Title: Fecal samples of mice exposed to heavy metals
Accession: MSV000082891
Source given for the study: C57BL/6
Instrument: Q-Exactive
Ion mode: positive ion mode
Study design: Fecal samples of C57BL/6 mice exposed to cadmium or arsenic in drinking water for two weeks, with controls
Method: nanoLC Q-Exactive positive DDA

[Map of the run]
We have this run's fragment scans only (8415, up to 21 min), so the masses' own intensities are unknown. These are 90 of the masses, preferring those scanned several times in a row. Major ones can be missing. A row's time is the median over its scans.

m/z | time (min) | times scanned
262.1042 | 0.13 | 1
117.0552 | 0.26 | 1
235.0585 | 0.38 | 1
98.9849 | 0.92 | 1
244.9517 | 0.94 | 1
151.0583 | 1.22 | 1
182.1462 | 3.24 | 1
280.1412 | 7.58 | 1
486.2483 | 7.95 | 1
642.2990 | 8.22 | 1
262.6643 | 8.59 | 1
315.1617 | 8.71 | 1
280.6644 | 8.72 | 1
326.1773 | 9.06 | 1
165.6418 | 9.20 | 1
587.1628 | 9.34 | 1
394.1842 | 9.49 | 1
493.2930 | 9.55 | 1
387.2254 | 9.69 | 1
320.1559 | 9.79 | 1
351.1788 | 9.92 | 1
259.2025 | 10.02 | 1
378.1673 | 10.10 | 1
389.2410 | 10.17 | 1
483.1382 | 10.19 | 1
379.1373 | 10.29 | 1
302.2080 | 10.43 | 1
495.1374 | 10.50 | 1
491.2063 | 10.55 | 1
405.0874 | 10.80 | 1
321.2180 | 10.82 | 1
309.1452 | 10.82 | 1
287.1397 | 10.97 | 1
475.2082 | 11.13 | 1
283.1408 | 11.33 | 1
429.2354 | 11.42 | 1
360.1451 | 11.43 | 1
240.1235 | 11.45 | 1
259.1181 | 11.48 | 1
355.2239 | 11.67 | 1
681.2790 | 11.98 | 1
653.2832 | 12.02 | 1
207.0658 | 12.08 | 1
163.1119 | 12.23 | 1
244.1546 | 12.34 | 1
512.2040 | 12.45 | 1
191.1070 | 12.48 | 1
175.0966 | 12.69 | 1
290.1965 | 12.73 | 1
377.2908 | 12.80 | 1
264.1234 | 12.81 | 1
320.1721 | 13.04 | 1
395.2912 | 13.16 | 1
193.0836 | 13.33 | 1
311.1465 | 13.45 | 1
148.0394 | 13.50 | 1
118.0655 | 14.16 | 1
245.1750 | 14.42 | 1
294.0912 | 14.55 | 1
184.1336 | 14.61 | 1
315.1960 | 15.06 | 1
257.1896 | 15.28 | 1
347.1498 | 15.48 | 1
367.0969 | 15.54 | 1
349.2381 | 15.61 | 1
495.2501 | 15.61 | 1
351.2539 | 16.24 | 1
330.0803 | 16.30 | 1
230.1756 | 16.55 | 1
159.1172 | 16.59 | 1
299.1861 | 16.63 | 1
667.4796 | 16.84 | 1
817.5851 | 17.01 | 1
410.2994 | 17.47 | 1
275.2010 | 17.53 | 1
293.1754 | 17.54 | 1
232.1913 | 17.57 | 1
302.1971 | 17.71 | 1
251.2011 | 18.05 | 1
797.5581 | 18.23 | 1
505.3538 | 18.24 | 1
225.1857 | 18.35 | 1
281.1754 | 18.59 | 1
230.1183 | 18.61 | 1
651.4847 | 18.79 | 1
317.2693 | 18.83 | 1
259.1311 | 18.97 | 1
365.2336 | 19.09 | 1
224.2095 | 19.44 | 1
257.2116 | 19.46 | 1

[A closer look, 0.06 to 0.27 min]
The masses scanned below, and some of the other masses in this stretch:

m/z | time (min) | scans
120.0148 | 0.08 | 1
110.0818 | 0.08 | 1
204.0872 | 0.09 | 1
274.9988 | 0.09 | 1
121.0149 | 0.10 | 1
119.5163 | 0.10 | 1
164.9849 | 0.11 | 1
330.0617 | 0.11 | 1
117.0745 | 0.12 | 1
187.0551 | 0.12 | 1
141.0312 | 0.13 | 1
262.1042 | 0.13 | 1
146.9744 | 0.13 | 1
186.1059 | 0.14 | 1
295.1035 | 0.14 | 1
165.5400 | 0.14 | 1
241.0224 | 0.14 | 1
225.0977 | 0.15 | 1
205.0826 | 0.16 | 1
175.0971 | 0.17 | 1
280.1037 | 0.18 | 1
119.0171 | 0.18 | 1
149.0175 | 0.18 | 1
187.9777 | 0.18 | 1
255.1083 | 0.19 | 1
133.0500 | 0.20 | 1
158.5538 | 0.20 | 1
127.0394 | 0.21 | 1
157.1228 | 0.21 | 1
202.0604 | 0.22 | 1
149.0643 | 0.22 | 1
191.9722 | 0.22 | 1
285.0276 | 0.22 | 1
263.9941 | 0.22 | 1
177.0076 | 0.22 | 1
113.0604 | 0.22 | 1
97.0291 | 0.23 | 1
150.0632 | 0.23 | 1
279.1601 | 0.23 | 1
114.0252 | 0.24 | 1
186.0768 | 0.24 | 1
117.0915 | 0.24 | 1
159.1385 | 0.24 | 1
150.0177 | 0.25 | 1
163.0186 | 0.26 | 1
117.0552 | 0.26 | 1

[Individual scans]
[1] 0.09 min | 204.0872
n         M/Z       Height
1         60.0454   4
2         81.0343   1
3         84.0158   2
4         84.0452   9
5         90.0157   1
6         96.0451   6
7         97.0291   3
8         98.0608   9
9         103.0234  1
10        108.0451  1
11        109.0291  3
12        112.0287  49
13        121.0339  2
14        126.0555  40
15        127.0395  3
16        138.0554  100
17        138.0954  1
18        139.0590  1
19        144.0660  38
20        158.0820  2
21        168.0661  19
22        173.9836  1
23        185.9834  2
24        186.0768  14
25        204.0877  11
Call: [M+H-H2O]+ of N-acetylglucosamine (C8H15NO6); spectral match. CC(=O)NC1C(O)OC(CO)C(O)C1O The isomer N-Acetyl-D-Mannosamine (CC(O)=NC(C=O)C(O)C(O)C(O)CO) fits about as well.
Annotated peaks: 60.0454 C2H6NO+; 81.0343 C5H5O+; 84.0452 C4H6NO+; 96.0451 C5H6NO+; 97.0291 C5H5O2+; 98.0608 C5H8NO+; 109.0291 C6H5O2+; 126.0555 C6H8NO2+; 127.0395 C6H7O3+; 138.0554 C7H8NO2+; 144.0660 C6H10NO3+; 168.0661 C8H10NO3+; 186.0768 C8H12NO4+; 204.0877 C8H14NO5+ (precursor)

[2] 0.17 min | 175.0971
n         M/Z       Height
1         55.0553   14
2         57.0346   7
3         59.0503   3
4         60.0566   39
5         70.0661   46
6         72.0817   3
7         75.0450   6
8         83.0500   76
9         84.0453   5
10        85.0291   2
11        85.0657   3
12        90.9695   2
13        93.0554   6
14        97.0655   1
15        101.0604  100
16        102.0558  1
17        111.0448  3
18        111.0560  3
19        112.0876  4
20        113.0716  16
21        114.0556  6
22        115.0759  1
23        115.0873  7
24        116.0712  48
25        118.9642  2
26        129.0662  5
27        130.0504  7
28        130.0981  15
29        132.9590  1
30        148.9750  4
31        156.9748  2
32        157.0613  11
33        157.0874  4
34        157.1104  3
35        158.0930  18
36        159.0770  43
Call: Small ions: 159.0770 C6H11N2O3+, 158.0930 C6H12N3O2+, 130.0981 C5H12N3O+, 130.0504 C5H8NO3+, 129.0662 C5H9N2O2+, 116.0712 C5H10NO2+, 115.0873 C5H11N2O+, 114.0556 C5H8NO2+, 113.0716 C5H9N2O+, 101.0604 C5H9O2+, 93.0554 C3H9O3+, 83.0500 C5H7O+, 75.0450 C3H7O2+, 70.0661 C4H8N+. Possible markers: 70.0661 (proline immonium). Formula: undetermined. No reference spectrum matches.

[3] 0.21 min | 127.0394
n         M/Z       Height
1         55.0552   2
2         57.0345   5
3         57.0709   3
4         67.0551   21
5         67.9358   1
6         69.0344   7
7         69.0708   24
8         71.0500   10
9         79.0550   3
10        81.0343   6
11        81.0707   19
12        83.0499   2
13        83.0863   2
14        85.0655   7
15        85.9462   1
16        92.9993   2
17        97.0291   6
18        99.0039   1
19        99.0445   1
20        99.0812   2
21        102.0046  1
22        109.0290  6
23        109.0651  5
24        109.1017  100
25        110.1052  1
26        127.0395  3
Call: Tentative composition C6H7O3+. Much of the strong signal is not assigned to this ion.

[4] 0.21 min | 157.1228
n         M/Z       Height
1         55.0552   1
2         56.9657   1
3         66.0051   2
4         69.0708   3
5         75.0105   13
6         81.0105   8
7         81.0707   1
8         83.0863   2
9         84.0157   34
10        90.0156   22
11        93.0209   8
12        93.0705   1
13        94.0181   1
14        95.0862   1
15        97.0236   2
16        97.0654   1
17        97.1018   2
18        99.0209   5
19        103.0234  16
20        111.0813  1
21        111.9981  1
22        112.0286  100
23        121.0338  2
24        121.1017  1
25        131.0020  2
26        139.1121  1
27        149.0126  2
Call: C9H17O2+; most likely C9H16O2 as [M+H]+. No structure assigned. Much of the strong signal is not assigned to this ion.

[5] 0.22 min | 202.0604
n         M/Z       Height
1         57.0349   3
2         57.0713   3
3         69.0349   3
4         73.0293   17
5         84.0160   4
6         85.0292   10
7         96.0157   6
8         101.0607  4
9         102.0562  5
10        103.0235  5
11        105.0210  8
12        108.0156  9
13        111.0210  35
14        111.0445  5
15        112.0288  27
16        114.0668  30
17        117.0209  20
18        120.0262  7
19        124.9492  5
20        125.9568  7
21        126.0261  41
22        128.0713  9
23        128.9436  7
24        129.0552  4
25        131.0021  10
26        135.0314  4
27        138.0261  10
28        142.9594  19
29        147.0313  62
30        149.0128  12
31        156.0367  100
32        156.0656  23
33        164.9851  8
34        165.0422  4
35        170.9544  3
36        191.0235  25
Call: Small ions: 128.0713 C6H10NO2+, 114.0668 C4H8N3O+, 111.0445 C6H7O2+, 85.0292 C4H5O2+, 73.0293 C3H5O2+. Formula: undetermined. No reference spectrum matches.

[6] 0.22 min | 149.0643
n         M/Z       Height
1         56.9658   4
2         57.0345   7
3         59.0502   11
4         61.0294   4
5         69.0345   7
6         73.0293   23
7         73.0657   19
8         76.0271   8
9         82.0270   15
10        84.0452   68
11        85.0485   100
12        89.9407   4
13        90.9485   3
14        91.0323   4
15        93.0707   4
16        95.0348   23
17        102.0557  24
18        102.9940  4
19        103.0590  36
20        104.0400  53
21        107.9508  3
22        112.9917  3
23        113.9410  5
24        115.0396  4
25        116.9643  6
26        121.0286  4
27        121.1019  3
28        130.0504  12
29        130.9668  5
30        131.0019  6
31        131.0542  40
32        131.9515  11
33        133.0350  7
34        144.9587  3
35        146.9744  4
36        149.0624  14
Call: The ion is C5H10NO4+. What was isolated is the M+1 isotope of that ion.

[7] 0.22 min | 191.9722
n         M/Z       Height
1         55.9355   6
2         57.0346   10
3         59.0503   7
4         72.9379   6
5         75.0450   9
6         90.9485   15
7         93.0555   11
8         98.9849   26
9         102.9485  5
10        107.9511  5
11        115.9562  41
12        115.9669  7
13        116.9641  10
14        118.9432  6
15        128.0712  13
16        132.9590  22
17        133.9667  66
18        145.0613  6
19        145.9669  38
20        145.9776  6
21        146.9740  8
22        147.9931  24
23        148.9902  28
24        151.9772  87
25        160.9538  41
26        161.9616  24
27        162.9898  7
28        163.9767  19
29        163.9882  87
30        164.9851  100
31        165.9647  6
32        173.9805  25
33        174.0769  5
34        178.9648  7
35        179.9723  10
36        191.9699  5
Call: Reads as inorganic or metal-containing ion.

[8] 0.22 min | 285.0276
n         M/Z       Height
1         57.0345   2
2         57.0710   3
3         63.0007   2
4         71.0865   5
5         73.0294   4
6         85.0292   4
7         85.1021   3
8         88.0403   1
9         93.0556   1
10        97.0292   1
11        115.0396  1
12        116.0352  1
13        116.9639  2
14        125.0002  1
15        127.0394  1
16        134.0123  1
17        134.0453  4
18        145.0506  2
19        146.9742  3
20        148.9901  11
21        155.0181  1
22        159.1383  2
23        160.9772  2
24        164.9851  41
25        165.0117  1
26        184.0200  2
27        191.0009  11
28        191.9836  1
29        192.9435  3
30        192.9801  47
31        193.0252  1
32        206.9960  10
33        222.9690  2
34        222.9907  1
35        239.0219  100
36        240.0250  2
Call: Likely iron adduct ion: FeC7H17O8+.

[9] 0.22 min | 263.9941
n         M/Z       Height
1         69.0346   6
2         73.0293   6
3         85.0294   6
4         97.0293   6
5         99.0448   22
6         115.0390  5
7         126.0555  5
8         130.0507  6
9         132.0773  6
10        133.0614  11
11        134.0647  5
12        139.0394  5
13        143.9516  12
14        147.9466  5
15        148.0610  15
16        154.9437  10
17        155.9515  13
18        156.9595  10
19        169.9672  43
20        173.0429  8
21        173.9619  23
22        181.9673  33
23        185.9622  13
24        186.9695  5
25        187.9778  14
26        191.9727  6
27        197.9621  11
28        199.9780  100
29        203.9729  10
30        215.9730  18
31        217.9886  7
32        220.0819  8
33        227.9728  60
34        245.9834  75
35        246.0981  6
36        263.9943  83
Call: Reads as inorganic or metal-containing ion.

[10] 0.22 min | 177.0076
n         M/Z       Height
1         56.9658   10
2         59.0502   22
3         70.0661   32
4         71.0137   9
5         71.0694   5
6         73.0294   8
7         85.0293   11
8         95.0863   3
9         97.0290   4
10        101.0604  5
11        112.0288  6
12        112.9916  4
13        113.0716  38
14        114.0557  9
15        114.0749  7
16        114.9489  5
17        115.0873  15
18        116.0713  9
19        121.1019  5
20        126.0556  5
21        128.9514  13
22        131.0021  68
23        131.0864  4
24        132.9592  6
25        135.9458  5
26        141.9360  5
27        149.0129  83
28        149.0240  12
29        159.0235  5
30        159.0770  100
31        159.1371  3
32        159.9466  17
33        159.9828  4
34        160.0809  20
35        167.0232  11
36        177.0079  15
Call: Mass differences fit CO to 149.0129, CH2O2 to 131.0021. Small ions: 85.0293 C4H5O2+, 73.0294 C3H5O2+, 71.0137 C3H3O2+. Formula: undetermined. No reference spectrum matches.

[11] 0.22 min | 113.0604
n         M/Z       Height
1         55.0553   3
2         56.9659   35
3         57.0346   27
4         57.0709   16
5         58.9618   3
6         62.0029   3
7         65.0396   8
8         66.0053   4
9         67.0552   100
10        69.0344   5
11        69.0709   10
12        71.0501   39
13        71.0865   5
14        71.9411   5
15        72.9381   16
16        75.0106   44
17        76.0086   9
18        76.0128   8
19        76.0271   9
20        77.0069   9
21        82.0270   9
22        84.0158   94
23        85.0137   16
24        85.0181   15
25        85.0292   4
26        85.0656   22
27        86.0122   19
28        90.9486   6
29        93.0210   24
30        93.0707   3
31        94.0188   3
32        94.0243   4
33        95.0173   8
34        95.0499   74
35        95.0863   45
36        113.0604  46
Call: C6H9O2+; most likely C6H8O2 as [M+H]+. No structure assigned.

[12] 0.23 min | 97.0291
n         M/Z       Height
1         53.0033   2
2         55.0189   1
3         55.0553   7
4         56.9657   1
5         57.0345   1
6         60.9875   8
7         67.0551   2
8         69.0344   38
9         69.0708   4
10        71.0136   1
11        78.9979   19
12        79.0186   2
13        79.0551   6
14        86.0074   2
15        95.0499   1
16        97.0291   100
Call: The ion is C5H5O2+. Possibly formed in the source.

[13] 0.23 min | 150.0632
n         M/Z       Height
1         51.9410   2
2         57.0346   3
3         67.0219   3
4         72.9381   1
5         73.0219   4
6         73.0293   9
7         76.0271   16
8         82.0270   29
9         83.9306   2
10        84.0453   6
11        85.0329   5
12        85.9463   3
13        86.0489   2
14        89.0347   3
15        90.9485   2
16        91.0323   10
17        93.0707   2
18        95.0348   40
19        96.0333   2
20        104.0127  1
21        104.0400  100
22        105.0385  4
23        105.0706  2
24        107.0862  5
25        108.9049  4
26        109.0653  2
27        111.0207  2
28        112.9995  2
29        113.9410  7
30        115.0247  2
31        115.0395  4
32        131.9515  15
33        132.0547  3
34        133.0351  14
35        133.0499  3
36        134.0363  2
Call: Small ions: 84.0453 C4H6NO+, 73.0293 C3H5O2+. Formula: undetermined. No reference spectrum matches.

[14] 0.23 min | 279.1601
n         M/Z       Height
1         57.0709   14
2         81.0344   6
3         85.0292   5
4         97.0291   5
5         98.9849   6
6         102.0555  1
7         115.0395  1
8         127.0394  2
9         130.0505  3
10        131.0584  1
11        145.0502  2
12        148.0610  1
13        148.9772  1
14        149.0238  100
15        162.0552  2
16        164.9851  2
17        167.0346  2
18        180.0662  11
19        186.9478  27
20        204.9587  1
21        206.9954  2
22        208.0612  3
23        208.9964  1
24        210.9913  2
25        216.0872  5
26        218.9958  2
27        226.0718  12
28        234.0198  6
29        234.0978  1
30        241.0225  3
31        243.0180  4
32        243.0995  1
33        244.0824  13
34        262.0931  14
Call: C16H23O4+; most likely C16H22O4 as [M+H]+. No structure assigned.
Annotated peaks: 57.0709 C4H9+; 81.0344 C5H5O+; 85.0292 C4H5O2+; 97.0291 C5H5O2+; 149.0238 C8H5O3+

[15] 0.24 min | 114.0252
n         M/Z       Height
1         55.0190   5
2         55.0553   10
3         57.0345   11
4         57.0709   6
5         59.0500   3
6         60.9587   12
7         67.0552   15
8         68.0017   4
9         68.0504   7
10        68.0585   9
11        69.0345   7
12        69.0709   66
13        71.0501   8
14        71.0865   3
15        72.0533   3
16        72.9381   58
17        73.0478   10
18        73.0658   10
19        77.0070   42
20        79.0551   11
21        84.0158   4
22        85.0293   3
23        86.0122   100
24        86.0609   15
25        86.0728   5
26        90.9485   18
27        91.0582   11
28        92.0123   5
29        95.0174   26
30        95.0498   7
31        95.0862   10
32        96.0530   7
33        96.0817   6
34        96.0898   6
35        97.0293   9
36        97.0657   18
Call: Small ions: 79.0551 C6H7+, 68.0504 C4H6N+, 67.0552 C5H7+. Formula: undetermined. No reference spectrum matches.

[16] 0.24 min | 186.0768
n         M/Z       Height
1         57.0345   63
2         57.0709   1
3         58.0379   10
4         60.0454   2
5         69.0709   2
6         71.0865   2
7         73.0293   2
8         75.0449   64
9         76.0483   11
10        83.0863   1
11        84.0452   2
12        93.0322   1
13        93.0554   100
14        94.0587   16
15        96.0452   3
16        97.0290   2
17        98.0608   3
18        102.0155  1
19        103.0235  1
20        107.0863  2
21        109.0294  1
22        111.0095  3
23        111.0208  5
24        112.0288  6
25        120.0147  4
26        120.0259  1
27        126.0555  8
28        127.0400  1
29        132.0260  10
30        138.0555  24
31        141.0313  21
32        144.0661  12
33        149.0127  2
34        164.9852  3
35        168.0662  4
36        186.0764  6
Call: Tentative composition C8H12NO4+.
Annotated peaks: 57.0345 C3H5O+; 75.0449 C3H7O2+; 93.0554 C3H9O3+; 126.0555 C6H8NO2+; 138.0555 C7H8NO2+; 144.0661 C6H10NO3+; 168.0662 C8H10NO3+; 186.0764 C8H12NO4+ (precursor)

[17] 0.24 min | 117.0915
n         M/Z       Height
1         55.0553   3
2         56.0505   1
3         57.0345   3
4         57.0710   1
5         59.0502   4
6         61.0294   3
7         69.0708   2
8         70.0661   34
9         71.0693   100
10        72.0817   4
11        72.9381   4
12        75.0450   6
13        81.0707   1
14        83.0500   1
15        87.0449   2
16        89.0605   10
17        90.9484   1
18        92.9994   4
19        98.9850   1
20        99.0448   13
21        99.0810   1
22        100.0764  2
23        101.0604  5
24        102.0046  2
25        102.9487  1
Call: Mass differences fit C2H4 to 89.0605. Small ions: 89.0605 C4H9O2+, 75.0450 C3H7O2+, 70.0661 C4H8N+. Possible markers: 70.0661 (proline immonium). Formula: undetermined. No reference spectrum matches.

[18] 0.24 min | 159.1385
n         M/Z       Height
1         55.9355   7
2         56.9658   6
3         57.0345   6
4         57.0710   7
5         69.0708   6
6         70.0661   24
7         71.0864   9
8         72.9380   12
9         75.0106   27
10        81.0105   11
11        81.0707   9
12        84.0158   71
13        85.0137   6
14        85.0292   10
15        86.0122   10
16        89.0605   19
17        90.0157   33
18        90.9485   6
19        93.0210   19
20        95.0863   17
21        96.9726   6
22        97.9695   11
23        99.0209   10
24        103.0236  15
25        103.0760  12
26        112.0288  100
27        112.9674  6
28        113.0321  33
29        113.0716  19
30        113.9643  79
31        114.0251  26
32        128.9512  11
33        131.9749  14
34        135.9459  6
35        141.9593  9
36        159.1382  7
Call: Mass differences fit C4H8 to 103.0760. Small ions: 103.0760 C5H11O2+, 89.0605 C4H9O2+, 71.0864 C5H11+, 69.0708 C5H9+. Possible markers: 89.0605 (polyethylene glycol unit). Formula: undetermined. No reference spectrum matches.

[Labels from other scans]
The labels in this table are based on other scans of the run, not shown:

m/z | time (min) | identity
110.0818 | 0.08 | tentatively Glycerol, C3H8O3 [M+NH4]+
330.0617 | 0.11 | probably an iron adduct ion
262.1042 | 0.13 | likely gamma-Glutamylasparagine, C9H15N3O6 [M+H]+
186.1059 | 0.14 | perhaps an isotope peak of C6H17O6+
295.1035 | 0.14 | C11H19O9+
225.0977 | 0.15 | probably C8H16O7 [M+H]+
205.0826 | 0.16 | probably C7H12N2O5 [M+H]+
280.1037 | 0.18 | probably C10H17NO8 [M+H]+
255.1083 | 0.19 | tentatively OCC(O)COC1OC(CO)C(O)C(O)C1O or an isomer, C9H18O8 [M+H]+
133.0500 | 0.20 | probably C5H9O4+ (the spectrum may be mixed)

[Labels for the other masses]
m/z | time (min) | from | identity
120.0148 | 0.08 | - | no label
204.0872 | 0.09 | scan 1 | putatively N-acetylglucosamine or an isomer, C8H15NO6 [M+H-H2O]+
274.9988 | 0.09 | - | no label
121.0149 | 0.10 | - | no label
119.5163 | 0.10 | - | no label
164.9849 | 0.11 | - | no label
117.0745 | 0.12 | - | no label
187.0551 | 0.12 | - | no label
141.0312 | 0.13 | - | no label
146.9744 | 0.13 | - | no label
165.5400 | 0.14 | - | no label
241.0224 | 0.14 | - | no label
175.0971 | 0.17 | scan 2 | no label
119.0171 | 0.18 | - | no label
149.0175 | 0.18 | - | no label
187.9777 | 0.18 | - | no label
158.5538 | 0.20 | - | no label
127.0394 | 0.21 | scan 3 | tentatively C6H7O3+ (the spectrum may be mixed)
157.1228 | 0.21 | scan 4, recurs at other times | probably C9H16O2 [M+H]+ (the spectrum may be mixed) (perhaps background, or a peak's tail)
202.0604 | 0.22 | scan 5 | no label
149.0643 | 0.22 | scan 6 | perhaps an isotope peak of C5H10NO4+
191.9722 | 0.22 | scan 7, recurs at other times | probably an inorganic or metal-containing ion (perhaps background, or a peak's tail)
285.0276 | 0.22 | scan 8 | probably an iron adduct ion
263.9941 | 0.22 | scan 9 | probably an inorganic or metal-containing ion
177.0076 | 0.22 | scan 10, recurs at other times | no label (perhaps background, or a peak's tail)
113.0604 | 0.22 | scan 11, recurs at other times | probably C6H8O2 [M+H]+ (perhaps background, or a peak's tail)
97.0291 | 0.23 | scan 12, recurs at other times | probably C5H5O2+ (perhaps background, or a peak's tail)
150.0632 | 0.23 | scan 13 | no label
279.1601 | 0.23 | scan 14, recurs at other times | probably C16H22O4 [M+H]+ (perhaps background, or a peak's tail)
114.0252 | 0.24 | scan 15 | no label
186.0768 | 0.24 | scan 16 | tentatively C8H12NO4+
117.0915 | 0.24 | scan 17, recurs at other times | no label (perhaps background, or a peak's tail)
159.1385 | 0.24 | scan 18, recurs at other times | no label (perhaps background, or a peak's tail)
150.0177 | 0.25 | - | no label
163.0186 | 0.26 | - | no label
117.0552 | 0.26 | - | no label